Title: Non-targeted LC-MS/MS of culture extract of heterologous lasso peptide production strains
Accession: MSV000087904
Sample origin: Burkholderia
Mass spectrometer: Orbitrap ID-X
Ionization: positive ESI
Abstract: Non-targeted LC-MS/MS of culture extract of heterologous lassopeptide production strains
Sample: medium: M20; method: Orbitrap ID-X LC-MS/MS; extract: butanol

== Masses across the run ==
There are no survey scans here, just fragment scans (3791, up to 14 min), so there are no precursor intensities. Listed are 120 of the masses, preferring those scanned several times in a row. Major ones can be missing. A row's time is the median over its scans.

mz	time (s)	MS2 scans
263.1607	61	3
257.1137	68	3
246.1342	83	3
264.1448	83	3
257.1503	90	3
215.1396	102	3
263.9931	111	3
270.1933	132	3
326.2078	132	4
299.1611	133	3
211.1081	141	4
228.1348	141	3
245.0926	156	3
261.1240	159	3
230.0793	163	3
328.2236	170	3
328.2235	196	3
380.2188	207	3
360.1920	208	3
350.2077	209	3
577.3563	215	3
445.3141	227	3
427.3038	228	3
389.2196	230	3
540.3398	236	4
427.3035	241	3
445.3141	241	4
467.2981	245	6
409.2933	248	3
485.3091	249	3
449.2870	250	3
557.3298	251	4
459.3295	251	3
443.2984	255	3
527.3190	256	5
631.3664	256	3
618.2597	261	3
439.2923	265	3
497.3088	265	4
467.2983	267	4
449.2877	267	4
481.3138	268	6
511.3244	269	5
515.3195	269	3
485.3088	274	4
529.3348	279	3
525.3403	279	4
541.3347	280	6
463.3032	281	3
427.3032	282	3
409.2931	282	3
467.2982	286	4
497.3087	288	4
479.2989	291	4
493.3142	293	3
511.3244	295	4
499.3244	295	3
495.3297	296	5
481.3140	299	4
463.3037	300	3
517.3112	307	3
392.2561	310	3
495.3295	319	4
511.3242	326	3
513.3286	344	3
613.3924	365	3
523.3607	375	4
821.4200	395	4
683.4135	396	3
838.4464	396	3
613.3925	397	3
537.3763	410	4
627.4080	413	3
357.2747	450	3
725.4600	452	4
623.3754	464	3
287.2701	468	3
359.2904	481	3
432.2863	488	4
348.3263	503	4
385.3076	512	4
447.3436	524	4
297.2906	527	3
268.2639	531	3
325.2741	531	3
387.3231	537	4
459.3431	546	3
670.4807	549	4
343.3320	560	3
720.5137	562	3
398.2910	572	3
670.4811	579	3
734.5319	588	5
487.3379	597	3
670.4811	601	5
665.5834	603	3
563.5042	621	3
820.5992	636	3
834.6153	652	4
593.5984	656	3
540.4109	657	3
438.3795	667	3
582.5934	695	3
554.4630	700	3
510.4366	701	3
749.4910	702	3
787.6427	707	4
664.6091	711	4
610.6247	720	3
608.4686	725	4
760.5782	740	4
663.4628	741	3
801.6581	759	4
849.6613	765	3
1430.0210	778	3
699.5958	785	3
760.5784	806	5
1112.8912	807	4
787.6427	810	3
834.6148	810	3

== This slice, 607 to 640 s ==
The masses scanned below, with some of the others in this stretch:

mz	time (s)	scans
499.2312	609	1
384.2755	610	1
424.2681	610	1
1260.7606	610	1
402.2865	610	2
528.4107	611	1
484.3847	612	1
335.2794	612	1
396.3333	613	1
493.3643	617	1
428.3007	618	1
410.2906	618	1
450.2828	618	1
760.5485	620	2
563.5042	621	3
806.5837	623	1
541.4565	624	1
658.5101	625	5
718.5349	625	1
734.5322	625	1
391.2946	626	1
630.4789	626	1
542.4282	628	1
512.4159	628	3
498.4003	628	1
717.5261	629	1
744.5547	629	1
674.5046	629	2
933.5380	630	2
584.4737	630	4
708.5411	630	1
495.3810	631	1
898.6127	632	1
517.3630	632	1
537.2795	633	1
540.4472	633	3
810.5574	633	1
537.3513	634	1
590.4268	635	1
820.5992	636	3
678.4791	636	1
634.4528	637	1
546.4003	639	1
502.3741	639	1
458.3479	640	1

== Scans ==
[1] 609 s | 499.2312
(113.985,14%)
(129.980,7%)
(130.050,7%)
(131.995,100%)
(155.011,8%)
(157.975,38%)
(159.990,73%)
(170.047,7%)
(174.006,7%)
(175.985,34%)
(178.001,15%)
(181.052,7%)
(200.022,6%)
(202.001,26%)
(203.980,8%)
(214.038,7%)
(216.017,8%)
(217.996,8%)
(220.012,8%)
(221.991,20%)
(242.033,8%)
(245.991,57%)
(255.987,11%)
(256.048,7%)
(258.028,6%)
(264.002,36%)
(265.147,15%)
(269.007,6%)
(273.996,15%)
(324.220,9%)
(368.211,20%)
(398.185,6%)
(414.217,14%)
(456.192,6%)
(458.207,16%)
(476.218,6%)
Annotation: Small ions: 130.050 C5H8NO3+.

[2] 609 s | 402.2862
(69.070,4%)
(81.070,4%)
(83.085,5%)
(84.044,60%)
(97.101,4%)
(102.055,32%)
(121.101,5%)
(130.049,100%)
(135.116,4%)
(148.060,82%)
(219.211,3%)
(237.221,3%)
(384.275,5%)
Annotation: C21H40NO6+; most likely C21H39NO6 as [M+H]+. No structure assigned. Confidence 1.00.
Annotated peaks:
  m/z 69.070 C5H9+
  m/z 83.085 C6H11+
  m/z 84.044 C4H6NO+
  m/z 97.101 C7H13+
  m/z 102.055 C4H8NO2+
  m/z 121.101 C9H13+
  m/z 130.049 C5H8NO3+
  m/z 148.060 C5H10NO4+
  m/z 384.275 C21H38NO5+ loss of H2O
Possible structures for C21H39NO6 [M+H]+ (probability):
  3-hydroxyhexadecanoyl glutamic acid, CCCCCCCCCCCCCC(O)CC(=O)NC(CCC(=O)O)C(=O)O (in silico) 11%
  2-(16-hydroxyhexadecanoylamino)pentanedioic acid, O=C(O)CCC(NC(=O)CCCCCCCCCCCCCCCO)C(=O)O 9%
  not listed 80%

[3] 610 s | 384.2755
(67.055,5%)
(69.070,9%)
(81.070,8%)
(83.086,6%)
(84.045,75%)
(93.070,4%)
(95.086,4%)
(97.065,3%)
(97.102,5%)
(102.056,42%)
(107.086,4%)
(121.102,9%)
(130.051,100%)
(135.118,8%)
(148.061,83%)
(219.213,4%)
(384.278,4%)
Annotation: Comes out with scan 2, and the two masses fit one molecule, C21H39NO6, as [M+H]+ there and [M+H-H2O]+ here. Without that clue: Tentatively the lipid FA 16:1 amide of glutamic acid (C21H37NO5, [M+H]+). Confidence 0.62.
Annotated peaks:
  m/z 67.055 C5H7+
  m/z 69.070 C5H9+
  m/z 81.070 C6H9+
  m/z 83.086 C6H11+
  m/z 84.045 C4H6NO+
  m/z 95.086 C7H11+
  m/z 97.102 C7H13+
  m/z 102.056 C4H8NO2+
  m/z 107.086 C8H11+
  m/z 121.102 C9H13+
  m/z 130.051 C5H8NO3+
  m/z 135.118 C10H15+
  m/z 384.278 C21H38NO5+ (precursor)

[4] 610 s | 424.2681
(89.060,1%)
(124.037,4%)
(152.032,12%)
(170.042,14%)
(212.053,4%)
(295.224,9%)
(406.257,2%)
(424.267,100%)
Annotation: Comes out with scan 2, and together they fit one molecule, C21H39NO6, as [M+H]+ there and [M+Na]+ here. The ion is then C21H39NNaO6+.
Annotated peaks:
  m/z 124.037 C4H7NNaO2+
  m/z 152.032 C5H7NNaO3+
  m/z 170.042 C5H9NNaO4+
  m/z 212.053 C7H11NNaO5+
  m/z 295.224 C16H32NaO3+ loss of C5H7NO3
  m/z 406.257 C21H37NNaO5+ loss of H2O
  m/z 424.267 C21H39NNaO6+ (precursor)

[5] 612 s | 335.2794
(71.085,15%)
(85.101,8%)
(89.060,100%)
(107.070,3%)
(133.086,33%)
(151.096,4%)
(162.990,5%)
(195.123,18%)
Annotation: C18H39O5+; most likely C18H38O5 as [M+H]+. No structure assigned. Confidence 0.97. Likely class: Organooxygen compounds.
Annotated peaks:
  m/z 71.085 C5H11+
  m/z 85.101 C6H13+
  m/z 195.123 C8H19O5+ loss of C10H20
Possible structures for C18H38O5 [M+H]+ (probability):
  2-[2-[2-(2-decoxyethoxy)ethoxy]ethoxy]ethanol, CCCCCCCCCCOCCOCCOCCOCCO 44%
  2-[2-[2-[2-(8-methylnonoxy)ethoxy]ethoxy]ethoxy]ethanol, CC(C)CCCCCCCOCCOCCOCCOCCO 4%
  2-[2-[2-[2-(3-methylnonoxy)ethoxy]ethoxy]ethoxy]ethanol, CCCCCCC(C)CCOCCOCCOCCOCCO 3%
  not listed 49%

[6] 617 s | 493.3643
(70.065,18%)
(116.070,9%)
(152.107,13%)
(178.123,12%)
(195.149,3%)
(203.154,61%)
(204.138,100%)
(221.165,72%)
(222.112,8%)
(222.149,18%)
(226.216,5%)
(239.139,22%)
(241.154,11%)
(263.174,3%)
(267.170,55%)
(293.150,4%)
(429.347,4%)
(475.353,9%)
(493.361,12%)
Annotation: Ion formula probably C28H49N2O5+. Confidence 0.73.
Annotated peaks:
  m/z 70.065 C4H8N+
  m/z 116.070 C5H10NO2+
  m/z 152.107 C9H14NO+
  m/z 178.123 C11H16NO+
  m/z 203.154 C13H19N2+
  m/z 204.138 C13H18NO+
  m/z 221.165 C13H21N2O+
  m/z 222.112 C12H16NO3+
  m/z 222.149 C13H20NO2+
  m/z 226.216 C14H28NO+
  m/z 239.139 C12H19N2O3+
  m/z 241.154 C12H21N2O3+
  m/z 267.170 C14H23N2O3+
  m/z 293.150 C15H21N2O4+
  m/z 475.353 C28H47N2O4+ loss of H2O
  m/z 493.361 C28H49N2O5+ (precursor)

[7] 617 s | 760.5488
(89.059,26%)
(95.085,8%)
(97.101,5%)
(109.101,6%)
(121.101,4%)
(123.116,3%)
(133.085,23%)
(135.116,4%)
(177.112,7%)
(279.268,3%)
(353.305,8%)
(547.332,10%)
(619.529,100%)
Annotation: Ion formula probably C41H79NO9P+. Confidence 0.79.
Annotated peaks:
  m/z 95.085 C7H11+
  m/z 97.101 C7H13+
  m/z 109.101 C8H13+
  m/z 353.305 C22H41O3+
  m/z 619.529 C39H71O5+ loss of C2H8NO4P

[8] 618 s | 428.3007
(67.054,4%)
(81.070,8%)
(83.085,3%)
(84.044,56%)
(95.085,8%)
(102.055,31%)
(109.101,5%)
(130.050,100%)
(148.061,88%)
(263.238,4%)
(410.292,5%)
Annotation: C23H42NO6+; most likely C23H41NO6 as [M+H]+. No structure assigned. Confidence 0.95.
Annotated peaks:
  m/z 67.054 C5H7+
  m/z 81.070 C6H9+
  m/z 84.044 C4H6NO+
  m/z 95.085 C7H11+
  m/z 102.055 C4H8NO2+
  m/z 109.101 C8H13+
  m/z 130.050 C5H8NO3+
  m/z 148.061 C5H10NO4+
  m/z 263.238 C18H31O+ loss of C5H11NO5

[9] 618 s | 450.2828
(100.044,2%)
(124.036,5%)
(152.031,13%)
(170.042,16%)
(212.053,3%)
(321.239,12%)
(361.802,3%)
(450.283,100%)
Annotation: Appears at about the same time as scan 8, and together they fit one molecule, C23H41NO6, as [M+H]+ there and [M+Na]+ here. That would make the ion C23H41NNaO6+.
Annotated peaks:
  m/z 124.036 C4H7NNaO2+
  m/z 152.031 C5H7NNaO3+
  m/z 170.042 C5H9NNaO4+
  m/z 212.053 C7H11NNaO5+
  m/z 321.239 C18H34NaO3+ loss of C5H7NO3
  m/z 450.283 C23H41NNaO6+ (precursor)

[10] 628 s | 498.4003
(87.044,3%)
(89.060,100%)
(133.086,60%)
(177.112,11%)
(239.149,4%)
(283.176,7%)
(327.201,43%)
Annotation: Tentatively CCCCCCCCCCCOCCOCCOCCOCCOCCOCCOCCO or a related isomer (C25H52O8, [M+NH4]+). Confidence 0.53.
Annotated peaks:
  m/z 89.060 C4H9O2+
  m/z 133.086 C6H13O3+
  m/z 177.112 C8H17O4+
  m/z 239.149 C10H23O6+
  m/z 283.176 C12H27O7+
  m/z 327.201 C14H31O8+ loss of C11H25N

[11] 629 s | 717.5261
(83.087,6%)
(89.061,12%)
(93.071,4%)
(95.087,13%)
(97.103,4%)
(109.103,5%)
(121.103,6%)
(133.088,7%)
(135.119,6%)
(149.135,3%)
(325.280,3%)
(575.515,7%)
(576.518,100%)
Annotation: Ion formula probably C39H75NO8P+. The selected precursor is its M+1 isotope peak.

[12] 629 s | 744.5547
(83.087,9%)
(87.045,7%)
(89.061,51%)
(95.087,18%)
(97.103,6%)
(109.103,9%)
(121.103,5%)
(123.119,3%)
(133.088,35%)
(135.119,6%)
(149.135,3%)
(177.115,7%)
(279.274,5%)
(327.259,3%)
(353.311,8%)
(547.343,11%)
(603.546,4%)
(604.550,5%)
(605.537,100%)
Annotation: Ion formula probably C41H79NO8P+.

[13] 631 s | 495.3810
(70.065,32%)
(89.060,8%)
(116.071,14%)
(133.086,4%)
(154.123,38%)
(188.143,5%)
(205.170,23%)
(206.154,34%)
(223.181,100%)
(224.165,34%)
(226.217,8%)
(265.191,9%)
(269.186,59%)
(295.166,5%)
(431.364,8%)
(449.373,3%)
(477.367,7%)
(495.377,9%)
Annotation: C28H51N2O5+; most likely C28H50N2O5 as [M+H]+. No structure assigned. Confidence 0.80.
Annotated peaks:
  m/z 70.065 C4H8N+
  m/z 116.071 C5H10NO2+
  m/z 154.123 C9H16NO+
  m/z 188.143 C13H18N+
  m/z 205.170 C13H21N2+
  m/z 206.154 C13H20NO+
  m/z 223.181 C13H23N2O+
  m/z 224.165 C13H22NO2+
  m/z 226.217 C14H28NO+
  m/z 265.191 C15H25N2O2+
  m/z 269.186 C14H25N2O3+
  m/z 295.166 C15H23N2O4+
  m/z 431.364 C27H47N2O2+ loss of CH2O2 + H2O
  m/z 477.367 C28H49N2O4+ loss of H2O
  m/z 495.377 C28H51N2O5+ (precursor)

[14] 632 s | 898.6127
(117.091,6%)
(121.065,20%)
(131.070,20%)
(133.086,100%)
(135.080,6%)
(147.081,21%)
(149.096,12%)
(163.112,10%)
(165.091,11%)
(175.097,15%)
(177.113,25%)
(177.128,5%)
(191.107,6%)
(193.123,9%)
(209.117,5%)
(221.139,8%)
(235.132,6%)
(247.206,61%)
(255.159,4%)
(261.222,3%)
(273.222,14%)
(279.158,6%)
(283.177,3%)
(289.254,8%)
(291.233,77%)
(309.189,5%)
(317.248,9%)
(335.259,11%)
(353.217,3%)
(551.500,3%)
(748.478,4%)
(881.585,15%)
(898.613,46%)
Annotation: Tentatively CCCCCCCCCc1ccc(OCCOCCOCCOCCOCCOCCOCCOCCOCCOCCOCCOCCOCCOCCOCCO)cc1 or a related isomer (C45H84O16, [M+NH4]+). Confidence 0.51.
Annotated peaks:
  m/z 117.091 C6H13O2+
  m/z 121.065 C8H9O+
  m/z 131.070 C6H11O3+
  m/z 133.086 C6H13O3+
  m/z 135.080 C9H11O+
  m/z 147.081 C10H11O+
  m/z 149.096 C10H13O+
  m/z 163.112 C11H15O+
  m/z 165.091 C10H13O2+
  m/z 175.097 C8H15O4+
  m/z 177.113 C8H17O4+
  m/z 177.128 C12H17O+
  m/z 191.107 C12H15O2+
  m/z 193.123 C12H17O2+
  m/z 209.117 C12H17O3+
  m/z 221.139 C10H21O5+
  m/z 235.132 C14H19O3+
  m/z 247.206 C17H27O+
  m/z 273.222 C19H29O+
  m/z 291.233 C19H31O2+
  m/z 317.248 C21H33O2+
  m/z 335.259 C21H35O3+
  m/z 881.585 C45H85O16+ loss of NH3
  m/z 898.613 C45H88NO16+ (precursor)
Possible structures for C45H84O16 [M+NH4]+ (probability):
  CCCCCCCCCc1ccc(OCCOCCOCCOCCOCCOCCOCCOCCOCCOCCOCCOCCOCCOCCOCCO)cc1 25%
  CCCCCC(C)(CC)c1ccc(OCCOCCOCCOCCOCCOCCOCCOCCOCCOCCOCCOCCOCCOCCOCCO)cc1 4%
  not listed 71%

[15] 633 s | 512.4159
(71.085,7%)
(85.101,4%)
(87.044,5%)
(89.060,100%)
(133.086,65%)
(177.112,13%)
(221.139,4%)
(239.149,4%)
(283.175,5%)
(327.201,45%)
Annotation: Level 3: related to the [M+NH4]+ ion of Polidocanol, CCCCCCCCCCCCOCCOCCOCCOCCOCCOCCOCCOCCOCCO, with -C4H8O2 (-88.0524 Da). That gives C26H54O8 ([M+NH4]+). Treat the relationship as a lead only.
Annotated peaks:
  m/z 71.085 C5H11+
  m/z 85.101 C6H13+
  m/z 87.044 C4H7O2+
  m/z 89.060 C4H9O2+
  m/z 133.086 C6H13O3+
  m/z 177.112 C8H17O4+
  m/z 221.139 C10H21O5+
  m/z 239.149 C10H23O6+
  m/z 283.175 C12H27O7+
  m/z 327.201 C14H31O8+ loss of C12H27N

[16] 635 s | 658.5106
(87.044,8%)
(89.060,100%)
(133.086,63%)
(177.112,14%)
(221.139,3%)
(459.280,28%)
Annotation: C33H72NO11+; most likely C33H68O11 as [M+NH4]+. No structure assigned. Confidence 0.78.
Annotated peaks:
  m/z 87.044 C4H7O2+
  m/z 89.060 C4H9O2+
  m/z 133.086 C6H13O3+
  m/z 177.112 C8H17O4+
  m/z 459.280 C20H43O11+ loss of C13H29N
Possible structures for C33H68O11 [M+NH4]+ (probability):
  C13-Alcohol-10-ethoxylate, CCCCCCCCCCCCCOCCOCCOCCOCCOCCOCCOCCOCCOCCOCCO 23%
  CCCCCCCCCCCC(C)OCCOCCOCCOCCOCCOCCOCCOCCOCCOCCO 20%
  CC(C)CCCCCCCCCCOCCOCCOCCOCCOCCOCCOCCOCCOCCOCCO 5%
  not listed 52%

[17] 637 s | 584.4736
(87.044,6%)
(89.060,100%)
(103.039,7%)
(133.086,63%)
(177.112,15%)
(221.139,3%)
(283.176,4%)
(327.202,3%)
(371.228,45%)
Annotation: Tentatively CCCCCCCCCCCCCCOCCOCCOCCOCCOCCOCCOCCOCCO or a related isomer (C30H62O9, [M+NH4]+). Confidence 0.59.
Annotated peaks:
  m/z 87.044 C4H7O2+
  m/z 89.060 C4H9O2+
  m/z 103.039 C4H7O3+
  m/z 133.086 C6H13O3+
  m/z 177.112 C8H17O4+
  m/z 283.176 C12H27O7+
  m/z 371.228 C16H35O9+

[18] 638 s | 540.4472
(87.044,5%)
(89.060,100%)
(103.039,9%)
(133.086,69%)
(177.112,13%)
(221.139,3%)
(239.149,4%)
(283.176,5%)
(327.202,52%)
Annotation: Tentatively CCCCCCCCCCCCCCOCCOCCOCCOCCOCCOCCOCCO or a related isomer (C28H58O8, [M+NH4]+). Confidence 0.60.
Annotated peaks:
  m/z 87.044 C4H7O2+
  m/z 103.039 C4H7O3+
  m/z 283.176 C12H27O7+
  m/z 327.202 C14H31O8+

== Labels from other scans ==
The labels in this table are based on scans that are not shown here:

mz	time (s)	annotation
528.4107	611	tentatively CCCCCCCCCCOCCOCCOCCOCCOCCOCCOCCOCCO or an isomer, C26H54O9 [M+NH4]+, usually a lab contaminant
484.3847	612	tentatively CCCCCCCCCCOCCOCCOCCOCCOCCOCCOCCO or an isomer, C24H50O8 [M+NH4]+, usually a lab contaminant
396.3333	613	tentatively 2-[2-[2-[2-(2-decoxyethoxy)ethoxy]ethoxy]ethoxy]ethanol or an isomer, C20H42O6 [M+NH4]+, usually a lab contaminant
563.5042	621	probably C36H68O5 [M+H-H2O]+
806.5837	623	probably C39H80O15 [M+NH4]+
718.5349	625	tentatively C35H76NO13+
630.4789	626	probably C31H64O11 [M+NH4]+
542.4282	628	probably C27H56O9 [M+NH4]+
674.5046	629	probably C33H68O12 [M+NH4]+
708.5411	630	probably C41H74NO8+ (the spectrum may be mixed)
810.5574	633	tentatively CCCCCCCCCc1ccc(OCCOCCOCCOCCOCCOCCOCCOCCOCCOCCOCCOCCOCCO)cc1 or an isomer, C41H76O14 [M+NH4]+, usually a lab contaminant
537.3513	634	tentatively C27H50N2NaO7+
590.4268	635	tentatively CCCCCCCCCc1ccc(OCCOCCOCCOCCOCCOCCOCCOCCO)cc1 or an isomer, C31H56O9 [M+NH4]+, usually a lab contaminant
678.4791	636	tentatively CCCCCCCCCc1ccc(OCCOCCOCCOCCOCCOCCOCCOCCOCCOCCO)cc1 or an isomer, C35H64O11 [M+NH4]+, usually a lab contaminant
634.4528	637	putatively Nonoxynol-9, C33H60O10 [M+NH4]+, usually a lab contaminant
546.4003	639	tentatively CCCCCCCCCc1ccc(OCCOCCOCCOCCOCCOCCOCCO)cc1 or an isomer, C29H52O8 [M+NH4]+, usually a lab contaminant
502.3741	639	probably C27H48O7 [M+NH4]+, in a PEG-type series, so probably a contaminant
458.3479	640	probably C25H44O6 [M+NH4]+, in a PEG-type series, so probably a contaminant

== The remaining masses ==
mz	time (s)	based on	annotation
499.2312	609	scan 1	no label
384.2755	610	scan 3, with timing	tentatively FA 16:1 amide of glutamic acid, C21H37NO5 [M+H]+, though it may just be [M+H-H2O]+ of the molecule that gives 402.2865 (C21H39NO6)
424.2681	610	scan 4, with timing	probably [M+Na]+ of the molecule that gives 402.2865 (C21H39NO6)
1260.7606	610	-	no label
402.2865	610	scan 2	probably C21H39NO6 [M+H]+
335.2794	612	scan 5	probably C18H38O5 [M+H]+
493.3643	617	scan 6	tentatively C28H49N2O5+
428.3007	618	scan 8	probably C23H41NO6 [M+H]+
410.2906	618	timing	probably [M+H-H2O]+ of the molecule that gives 428.3007 (C23H41NO6)
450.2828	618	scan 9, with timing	probably [M+Na]+ of the molecule that gives 428.3007 (C23H41NO6)
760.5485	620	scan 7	tentatively C41H79NO9P+
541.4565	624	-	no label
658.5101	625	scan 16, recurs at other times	probably C33H68O11 [M+NH4]+ (perhaps background, or a peak's tail)
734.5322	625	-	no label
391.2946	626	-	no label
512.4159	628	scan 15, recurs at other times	probably C26H54O8 [M+NH4]+ (perhaps background, or a peak's tail)
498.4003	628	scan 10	tentatively CCCCCCCCCCCOCCOCCOCCOCCOCCOCCOCCO or an isomer, C25H52O8 [M+NH4]+, usually a lab contaminant
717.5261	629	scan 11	perhaps an isotope peak of C39H75NO8P+
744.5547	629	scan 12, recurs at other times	tentatively C41H79NO8P+ (perhaps background, or a peak's tail)
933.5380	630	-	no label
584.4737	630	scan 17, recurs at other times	tentatively CCCCCCCCCCCCCCOCCOCCOCCOCCOCCOCCOCCOCCO or an isomer, C30H62O9 [M+NH4]+, usually a lab contaminant (perhaps background, or a peak's tail)
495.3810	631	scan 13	probably C28H50N2O5 [M+H]+
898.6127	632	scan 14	tentatively CCCCCCCCCc1ccc(OCCOCCOCCOCCOCCOCCOCCOCCOCCOCCOCCOCCOCCOCCOCCO)cc1 or an isomer, C45H84O16 [M+NH4]+, usually a lab contaminant
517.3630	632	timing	probably [M+Na]+ of the molecule that gives 495.3810 (C28H50N2O5)
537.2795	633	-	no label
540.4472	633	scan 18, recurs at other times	tentatively CCCCCCCCCCCCCCOCCOCCOCCOCCOCCOCCOCCO or an isomer, C28H58O8 [M+NH4]+, usually a lab contaminant (perhaps background, or a peak's tail)
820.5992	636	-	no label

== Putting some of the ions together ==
- At 610 s, 2 masses probably come from one molecule, C21H39NO6: 402.2865 [M+H]+ and 424.2681 [M+Na]+.
- At 618 s, 3 masses probably come from one molecule, C23H41NO6: 428.3007 [M+H]+, 450.2828 [M+Na]+ and 410.2906 [M+H-H2O]+.
- At 631 s, 2 masses probably come from one molecule, C28H50N2O5: 495.3810 [M+H]+ and 517.3630 [M+Na]+.